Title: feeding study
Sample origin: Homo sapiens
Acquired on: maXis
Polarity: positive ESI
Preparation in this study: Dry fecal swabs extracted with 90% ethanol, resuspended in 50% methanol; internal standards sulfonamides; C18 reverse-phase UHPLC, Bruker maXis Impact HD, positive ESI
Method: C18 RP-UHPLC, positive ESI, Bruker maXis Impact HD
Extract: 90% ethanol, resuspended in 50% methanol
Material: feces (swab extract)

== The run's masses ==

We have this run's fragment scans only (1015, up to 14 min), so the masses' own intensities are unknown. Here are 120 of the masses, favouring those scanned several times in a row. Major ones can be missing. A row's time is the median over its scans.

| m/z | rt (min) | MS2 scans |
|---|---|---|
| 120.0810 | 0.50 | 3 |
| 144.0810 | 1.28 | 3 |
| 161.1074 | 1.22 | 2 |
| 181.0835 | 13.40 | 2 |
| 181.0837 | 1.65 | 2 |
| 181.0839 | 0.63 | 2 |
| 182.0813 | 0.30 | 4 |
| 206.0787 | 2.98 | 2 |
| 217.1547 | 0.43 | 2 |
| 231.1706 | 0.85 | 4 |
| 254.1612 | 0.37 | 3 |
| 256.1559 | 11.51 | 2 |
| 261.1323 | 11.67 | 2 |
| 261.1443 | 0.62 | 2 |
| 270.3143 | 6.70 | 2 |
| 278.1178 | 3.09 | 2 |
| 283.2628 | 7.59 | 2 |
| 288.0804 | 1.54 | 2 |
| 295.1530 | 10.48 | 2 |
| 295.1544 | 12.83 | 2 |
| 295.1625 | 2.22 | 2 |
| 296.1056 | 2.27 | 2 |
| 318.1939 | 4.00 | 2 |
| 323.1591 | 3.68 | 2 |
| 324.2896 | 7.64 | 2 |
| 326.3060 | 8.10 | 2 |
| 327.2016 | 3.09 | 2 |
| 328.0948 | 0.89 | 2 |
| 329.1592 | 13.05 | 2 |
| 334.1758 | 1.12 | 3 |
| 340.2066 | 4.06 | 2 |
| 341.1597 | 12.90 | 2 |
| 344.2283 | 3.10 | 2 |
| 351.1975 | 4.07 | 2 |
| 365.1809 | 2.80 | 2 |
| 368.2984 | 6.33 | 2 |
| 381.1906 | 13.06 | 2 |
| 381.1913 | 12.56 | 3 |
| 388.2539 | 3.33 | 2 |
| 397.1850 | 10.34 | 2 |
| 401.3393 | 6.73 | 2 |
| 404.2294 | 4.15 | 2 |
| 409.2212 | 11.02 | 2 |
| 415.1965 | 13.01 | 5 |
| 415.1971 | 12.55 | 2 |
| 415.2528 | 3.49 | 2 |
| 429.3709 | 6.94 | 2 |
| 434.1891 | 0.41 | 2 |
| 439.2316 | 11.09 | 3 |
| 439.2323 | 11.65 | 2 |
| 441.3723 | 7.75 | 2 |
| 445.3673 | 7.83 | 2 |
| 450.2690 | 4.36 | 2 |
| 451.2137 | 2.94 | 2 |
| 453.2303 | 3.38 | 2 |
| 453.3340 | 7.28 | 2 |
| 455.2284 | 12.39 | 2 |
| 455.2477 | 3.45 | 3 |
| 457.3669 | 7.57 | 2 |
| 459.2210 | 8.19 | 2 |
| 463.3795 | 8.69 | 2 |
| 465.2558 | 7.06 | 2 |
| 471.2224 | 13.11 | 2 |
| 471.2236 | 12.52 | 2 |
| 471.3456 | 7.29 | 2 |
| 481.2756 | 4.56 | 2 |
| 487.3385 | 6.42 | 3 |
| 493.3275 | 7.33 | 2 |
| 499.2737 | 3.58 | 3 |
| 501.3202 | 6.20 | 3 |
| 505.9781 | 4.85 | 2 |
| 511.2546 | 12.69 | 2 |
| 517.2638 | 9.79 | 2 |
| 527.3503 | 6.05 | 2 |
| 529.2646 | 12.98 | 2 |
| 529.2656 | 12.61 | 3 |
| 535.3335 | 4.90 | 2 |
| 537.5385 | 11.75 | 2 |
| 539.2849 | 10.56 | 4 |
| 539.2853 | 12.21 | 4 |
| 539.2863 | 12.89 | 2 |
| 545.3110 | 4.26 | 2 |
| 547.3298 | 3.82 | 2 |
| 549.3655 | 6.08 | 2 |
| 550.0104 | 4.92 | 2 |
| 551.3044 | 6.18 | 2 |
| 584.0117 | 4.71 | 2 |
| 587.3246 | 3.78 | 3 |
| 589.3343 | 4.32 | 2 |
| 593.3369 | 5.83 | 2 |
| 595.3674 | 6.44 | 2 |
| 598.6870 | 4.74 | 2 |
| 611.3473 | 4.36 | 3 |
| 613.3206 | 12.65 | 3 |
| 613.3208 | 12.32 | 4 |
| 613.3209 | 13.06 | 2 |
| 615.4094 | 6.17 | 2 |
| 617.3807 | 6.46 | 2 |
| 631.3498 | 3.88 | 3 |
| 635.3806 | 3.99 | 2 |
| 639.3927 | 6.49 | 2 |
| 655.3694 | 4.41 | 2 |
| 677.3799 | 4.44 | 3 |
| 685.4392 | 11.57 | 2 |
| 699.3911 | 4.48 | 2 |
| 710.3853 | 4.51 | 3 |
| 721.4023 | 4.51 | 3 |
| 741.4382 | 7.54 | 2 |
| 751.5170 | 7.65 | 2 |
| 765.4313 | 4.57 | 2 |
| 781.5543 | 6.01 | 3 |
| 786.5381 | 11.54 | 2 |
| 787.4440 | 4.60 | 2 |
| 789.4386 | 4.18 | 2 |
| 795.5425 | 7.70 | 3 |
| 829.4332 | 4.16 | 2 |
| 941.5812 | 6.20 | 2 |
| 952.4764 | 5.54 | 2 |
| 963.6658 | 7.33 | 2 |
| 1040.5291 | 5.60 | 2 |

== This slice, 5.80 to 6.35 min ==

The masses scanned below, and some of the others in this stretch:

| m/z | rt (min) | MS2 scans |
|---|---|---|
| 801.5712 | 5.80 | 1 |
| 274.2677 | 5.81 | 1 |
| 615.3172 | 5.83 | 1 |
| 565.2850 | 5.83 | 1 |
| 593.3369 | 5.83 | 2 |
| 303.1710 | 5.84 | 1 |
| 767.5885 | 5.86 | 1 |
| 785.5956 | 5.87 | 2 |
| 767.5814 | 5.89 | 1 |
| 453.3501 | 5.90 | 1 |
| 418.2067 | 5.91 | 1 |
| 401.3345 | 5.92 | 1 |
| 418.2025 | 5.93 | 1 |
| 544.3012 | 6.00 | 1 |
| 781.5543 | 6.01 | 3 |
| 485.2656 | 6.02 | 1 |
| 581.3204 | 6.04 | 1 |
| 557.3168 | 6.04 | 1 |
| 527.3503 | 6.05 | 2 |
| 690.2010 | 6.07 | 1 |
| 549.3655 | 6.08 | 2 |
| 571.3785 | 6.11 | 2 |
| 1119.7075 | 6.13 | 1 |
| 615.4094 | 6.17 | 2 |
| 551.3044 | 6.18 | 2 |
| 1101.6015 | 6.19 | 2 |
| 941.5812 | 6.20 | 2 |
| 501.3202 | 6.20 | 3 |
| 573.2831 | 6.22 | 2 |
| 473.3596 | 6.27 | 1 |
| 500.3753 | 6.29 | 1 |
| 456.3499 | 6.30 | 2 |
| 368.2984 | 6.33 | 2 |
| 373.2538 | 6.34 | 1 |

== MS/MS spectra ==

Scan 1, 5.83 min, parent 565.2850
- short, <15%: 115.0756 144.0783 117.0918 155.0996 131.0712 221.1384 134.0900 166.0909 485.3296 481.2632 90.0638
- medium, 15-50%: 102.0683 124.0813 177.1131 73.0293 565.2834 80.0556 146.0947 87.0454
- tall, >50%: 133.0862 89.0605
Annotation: Low-mass fragments fit 89.0605 C4H9O2+, 87.0454 C4H7O2+, 73.0293 C3H5O2+. Often a marker: 89.0605 (polyethylene glycol unit); isomers are possible. No confident formula. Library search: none.

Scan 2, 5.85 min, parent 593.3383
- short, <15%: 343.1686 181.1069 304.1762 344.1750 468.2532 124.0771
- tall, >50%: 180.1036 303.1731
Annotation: Tentatively Urobilinogen, CCC1=C(C)C(Cc2[nH]c(Cc3[nH]c(CC4NC(=O)C(C)=C4CC)c(C)c3CCC(=O)O)c(CCC(=O)O)c2C)NC1=O (C33H44N4O6, [M+H]+).
Peak formulas, by exact mass: 344.1750 C22H22N3O+; 180.1036 C10H14NO2+; 124.0771 C7H10NO+
Ranked candidates for C33H44N4O6 [M+H]+: Urobilinogen, CCC1=C(C)C(Cc2[nH]c(Cc3[nH]c(CC4NC(=O)C(C)=C4CC)c(C)c3CCC(=O)O)c(CCC(=O)O)c2C)NC1=O: 65%; CCC1=C(C)C(Cc2[nH]c(Cc3[nH]c(CC4NC(=O)C(CC)=C4C)c(C)c3CCC(=O)O)c(CCC(=O)O)c2C)NC1=O: 6%; none of these: 29%

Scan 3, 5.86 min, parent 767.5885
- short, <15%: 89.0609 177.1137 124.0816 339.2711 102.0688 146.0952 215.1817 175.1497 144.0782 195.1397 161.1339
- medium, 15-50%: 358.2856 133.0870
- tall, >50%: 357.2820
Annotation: Best ion formula, uncertain: C48H79O7+. This ion alone may not settle the call.
Peak formulas, by exact mass: 357.2820 C24H37O2+; 339.2711 C24H35O+; 215.1817 C16H23+; 195.1397 C12H19O2+; 175.1497 C13H19+; 161.1339 C12H17+

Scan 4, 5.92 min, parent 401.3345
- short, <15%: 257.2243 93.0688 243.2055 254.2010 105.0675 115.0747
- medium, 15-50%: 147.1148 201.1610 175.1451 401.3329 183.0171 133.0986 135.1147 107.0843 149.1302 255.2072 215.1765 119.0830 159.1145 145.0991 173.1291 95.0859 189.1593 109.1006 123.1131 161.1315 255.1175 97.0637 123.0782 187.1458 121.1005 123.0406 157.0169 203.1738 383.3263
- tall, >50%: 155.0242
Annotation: Neutral losses: H2O to 383.3263. Low-mass fragments fit 95.0859 C7H11+. No confident formula. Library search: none.

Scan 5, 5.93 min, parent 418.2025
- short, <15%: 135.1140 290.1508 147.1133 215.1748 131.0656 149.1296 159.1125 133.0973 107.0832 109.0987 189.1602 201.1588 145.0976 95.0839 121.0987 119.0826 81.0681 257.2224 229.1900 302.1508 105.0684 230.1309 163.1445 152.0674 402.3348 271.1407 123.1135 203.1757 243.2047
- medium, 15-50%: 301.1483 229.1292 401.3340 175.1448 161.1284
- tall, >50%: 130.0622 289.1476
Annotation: Best ion formula, uncertain: C23H32NO4S+. The call may need more than this one scan.
Peak formulas, by exact mass: 301.1483 C15H25O4S+; 289.1476 C14H25O4S+; 105.0684 C8H9+; 95.0839 C7H11+

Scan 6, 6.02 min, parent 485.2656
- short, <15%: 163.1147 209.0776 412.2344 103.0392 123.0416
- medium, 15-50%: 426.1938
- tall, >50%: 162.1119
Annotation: Neutral losses: C3H9N to 426.1938. Candidate ion formulas, none certain: C27H37N2O6+ 0.08. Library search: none.

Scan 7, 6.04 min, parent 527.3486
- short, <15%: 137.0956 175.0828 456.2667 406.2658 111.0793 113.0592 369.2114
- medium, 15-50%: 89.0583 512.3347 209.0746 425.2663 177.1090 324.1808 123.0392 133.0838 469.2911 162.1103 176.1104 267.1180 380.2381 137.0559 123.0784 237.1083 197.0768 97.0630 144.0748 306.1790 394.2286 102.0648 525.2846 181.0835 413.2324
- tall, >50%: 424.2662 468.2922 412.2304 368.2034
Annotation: Low-mass fragments fit 102.0648 C3H8N3O+, 89.0583 C4H9O2+. Often a marker: 89.0583 (polyethylene glycol unit); isomers are possible. No confident formula. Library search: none.

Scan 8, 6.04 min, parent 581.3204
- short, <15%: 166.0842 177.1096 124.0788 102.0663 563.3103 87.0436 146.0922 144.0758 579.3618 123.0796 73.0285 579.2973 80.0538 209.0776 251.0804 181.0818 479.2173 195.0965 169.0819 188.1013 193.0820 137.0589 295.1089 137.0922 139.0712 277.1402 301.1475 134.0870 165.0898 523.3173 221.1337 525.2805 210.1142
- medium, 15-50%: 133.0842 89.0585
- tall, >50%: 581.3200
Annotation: Neutral losses: H2O to 563.3103. Low-mass fragments fit 89.0585 C4H9O2+, 87.0436 C4H7O2+, 73.0285 C3H5O2+. Often a marker: 89.0585 (polyethylene glycol unit); isomers are possible. No confident formula. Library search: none.

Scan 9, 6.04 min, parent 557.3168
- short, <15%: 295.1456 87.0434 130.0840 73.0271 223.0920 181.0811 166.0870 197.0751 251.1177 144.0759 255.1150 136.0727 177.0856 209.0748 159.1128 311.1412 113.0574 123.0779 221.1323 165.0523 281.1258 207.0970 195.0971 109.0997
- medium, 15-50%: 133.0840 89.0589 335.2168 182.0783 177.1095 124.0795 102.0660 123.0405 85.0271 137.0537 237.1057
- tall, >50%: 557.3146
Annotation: Low-mass fragments fit 89.0589 C4H9O2+, 87.0434 C4H7O2+, 73.0271 C3H5O2+. Often a marker: 89.0589 (polyethylene glycol unit); isomers are possible. No confident formula. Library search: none.

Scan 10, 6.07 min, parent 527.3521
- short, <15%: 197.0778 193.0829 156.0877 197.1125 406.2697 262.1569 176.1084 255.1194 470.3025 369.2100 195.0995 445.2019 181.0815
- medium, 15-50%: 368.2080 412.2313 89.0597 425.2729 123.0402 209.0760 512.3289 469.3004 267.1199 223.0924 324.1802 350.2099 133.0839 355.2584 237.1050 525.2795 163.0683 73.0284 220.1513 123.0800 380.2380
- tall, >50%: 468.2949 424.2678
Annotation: Low-mass fragments fit 89.0597 C4H9O2+, 73.0284 C3H5O2+. Often a marker: 89.0597 (polyethylene glycol unit); isomers are possible. No confident formula. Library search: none.

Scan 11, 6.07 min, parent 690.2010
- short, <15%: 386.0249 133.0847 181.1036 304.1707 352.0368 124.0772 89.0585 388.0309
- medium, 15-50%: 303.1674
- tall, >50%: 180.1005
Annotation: Low-mass fragments fit 124.0772 C7H10NO+, 89.0585 C4H9O2+. No confident formula. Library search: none.

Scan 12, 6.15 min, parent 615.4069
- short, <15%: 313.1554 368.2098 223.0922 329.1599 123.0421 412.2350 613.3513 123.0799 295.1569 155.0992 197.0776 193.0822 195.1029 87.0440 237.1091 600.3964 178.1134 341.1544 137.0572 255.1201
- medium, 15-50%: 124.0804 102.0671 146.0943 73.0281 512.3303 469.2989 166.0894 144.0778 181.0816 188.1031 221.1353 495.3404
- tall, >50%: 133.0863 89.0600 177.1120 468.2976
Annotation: Low-mass fragments fit 89.0600 C4H9O2+, 87.0440 C4H7O2+, 73.0281 C3H5O2+. Often a marker: 89.0600 (polyethylene glycol unit); isomers are possible. No confident formula. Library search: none.

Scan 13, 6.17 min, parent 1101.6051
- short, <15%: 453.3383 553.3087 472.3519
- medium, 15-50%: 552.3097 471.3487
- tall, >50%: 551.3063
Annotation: Best ion formula, uncertain: C60H93O14S2+. This ion alone may not settle the call. Some main peaks are unassigned, so the spectrum may be mixed.

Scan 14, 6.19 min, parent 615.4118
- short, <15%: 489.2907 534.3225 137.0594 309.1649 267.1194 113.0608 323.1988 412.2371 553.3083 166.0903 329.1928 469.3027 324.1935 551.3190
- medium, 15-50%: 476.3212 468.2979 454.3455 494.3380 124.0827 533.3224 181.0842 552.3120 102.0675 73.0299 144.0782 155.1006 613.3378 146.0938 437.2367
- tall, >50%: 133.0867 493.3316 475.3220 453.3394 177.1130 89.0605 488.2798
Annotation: Low-mass fragments fit 89.0605 C4H9O2+, 73.0299 C3H5O2+. Often a marker: 89.0605 (polyethylene glycol unit); isomers are possible. No confident formula. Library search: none.

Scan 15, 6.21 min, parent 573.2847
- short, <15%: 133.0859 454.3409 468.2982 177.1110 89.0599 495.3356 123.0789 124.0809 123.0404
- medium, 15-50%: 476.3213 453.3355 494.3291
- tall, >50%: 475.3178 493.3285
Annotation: C30H46NaO7S+; most likely C30H46O7S as [M+Na]+. No structure assigned.
Peak formulas, by exact mass: 493.3285 C30H46NaO4+; 475.3178 C30H44NaO3+; 453.3355 C28H46NaO3+; 123.0404 C5H8NaO2+

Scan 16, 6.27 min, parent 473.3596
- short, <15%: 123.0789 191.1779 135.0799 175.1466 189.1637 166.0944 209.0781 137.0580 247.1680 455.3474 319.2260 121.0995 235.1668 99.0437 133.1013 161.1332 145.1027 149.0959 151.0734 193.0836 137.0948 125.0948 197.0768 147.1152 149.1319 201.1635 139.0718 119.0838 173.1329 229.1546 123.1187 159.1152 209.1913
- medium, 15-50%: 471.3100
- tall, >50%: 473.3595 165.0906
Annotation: Best ion formula, uncertain: C30H49O4+.
Peak formulas, by exact mass: 473.3595 C30H49O4+ precursor; 455.3474 C30H47O3+; 319.2260 C20H31O3+; 247.1680 C16H23O2+; 209.1913 C14H25O+; 201.1635 C15H21+; 191.1779 C14H23+; 189.1637 C14H21+; 175.1466 C13H19+; 173.1329 C13H17+; 165.0906 C10H13O2+; 161.1332 C12H17+; 149.1319 C11H17+; 149.0959 C10H13O+; 147.1152 C11H15+; 145.1027 C11H13+; 137.0948 C9H13O+; 135.0799 C9H11O+; 133.1013 C10H13+; 125.0948 C8H13O+; 123.0789 C8H11O+; 99.0437 C5H7O2+

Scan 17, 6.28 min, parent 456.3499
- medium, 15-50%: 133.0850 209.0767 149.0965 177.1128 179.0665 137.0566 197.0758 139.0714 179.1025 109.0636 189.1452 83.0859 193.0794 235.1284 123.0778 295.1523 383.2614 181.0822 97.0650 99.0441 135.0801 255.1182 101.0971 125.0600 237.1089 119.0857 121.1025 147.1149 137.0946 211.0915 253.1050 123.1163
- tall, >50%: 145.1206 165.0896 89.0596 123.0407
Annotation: Low-mass fragments fit 121.1025 C9H13+, 89.0596 C4H9O2+, 83.0859 C6H11+. Often a marker: 89.0596 (polyethylene glycol unit); isomers are possible. No confident formula. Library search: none.

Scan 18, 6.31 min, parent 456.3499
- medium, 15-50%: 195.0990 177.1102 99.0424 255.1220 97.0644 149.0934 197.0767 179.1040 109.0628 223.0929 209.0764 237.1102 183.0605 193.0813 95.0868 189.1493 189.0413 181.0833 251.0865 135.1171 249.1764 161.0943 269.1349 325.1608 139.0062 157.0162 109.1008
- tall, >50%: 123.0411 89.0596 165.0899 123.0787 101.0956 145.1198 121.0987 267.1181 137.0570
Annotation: Low-mass fragments fit 95.0868 C7H11+, 89.0596 C4H9O2+. Often a marker: 89.0596 (polyethylene glycol unit); isomers are possible. No confident formula. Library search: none.

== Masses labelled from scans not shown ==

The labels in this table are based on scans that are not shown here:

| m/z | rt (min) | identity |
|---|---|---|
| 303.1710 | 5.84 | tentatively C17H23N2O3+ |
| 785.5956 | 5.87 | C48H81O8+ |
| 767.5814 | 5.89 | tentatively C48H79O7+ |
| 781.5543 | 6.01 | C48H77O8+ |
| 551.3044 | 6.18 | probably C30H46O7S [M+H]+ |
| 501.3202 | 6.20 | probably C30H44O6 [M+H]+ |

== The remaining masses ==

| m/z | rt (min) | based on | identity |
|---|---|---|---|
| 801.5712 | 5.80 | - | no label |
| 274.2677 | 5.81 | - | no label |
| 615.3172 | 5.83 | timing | probably [M+Na]+ of the molecule that gives 593.3369 (tentatively Urobilinogen) |
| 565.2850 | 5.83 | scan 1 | no label |
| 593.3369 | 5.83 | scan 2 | tentatively Urobilinogen, C33H44N4O6 [M+H]+ |
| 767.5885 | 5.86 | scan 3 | tentatively C48H79O7+ |
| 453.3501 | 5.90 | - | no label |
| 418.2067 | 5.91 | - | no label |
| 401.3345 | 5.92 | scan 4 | no label |
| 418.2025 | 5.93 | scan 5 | tentatively C23H32NO4S+ |
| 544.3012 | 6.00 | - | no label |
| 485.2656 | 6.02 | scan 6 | no label |
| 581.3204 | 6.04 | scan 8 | no label |
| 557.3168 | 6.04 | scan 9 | no label |
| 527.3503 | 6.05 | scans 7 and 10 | no label |
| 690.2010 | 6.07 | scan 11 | no label |
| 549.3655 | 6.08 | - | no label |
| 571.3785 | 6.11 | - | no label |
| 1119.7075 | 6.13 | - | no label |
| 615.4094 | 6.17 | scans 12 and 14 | no label |
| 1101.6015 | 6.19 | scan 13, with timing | probably [2M+H]+ of the molecule that gives 551.3044 (C30H46O7S) |
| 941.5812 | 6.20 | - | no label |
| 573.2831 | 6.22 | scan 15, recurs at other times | probably C30H46O7S [M+Na]+ (perhaps background, or a peak's tail) |
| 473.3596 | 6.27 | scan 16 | tentatively C30H49O4+ |
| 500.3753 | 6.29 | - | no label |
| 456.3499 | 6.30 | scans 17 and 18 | no label |
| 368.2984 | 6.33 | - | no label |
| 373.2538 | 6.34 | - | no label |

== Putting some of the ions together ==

- At 5.83 min, 2 masses probably come from one molecule, tentatively Urobilinogen (C33H44N4O6): 593.3369 [M+H]+ and 615.3172 [M+Na]+.
- At 6.18 min, 2 masses probably come from one molecule, C30H46O7S: 551.3044 [M+H]+ and 1101.6015 [2M+H]+.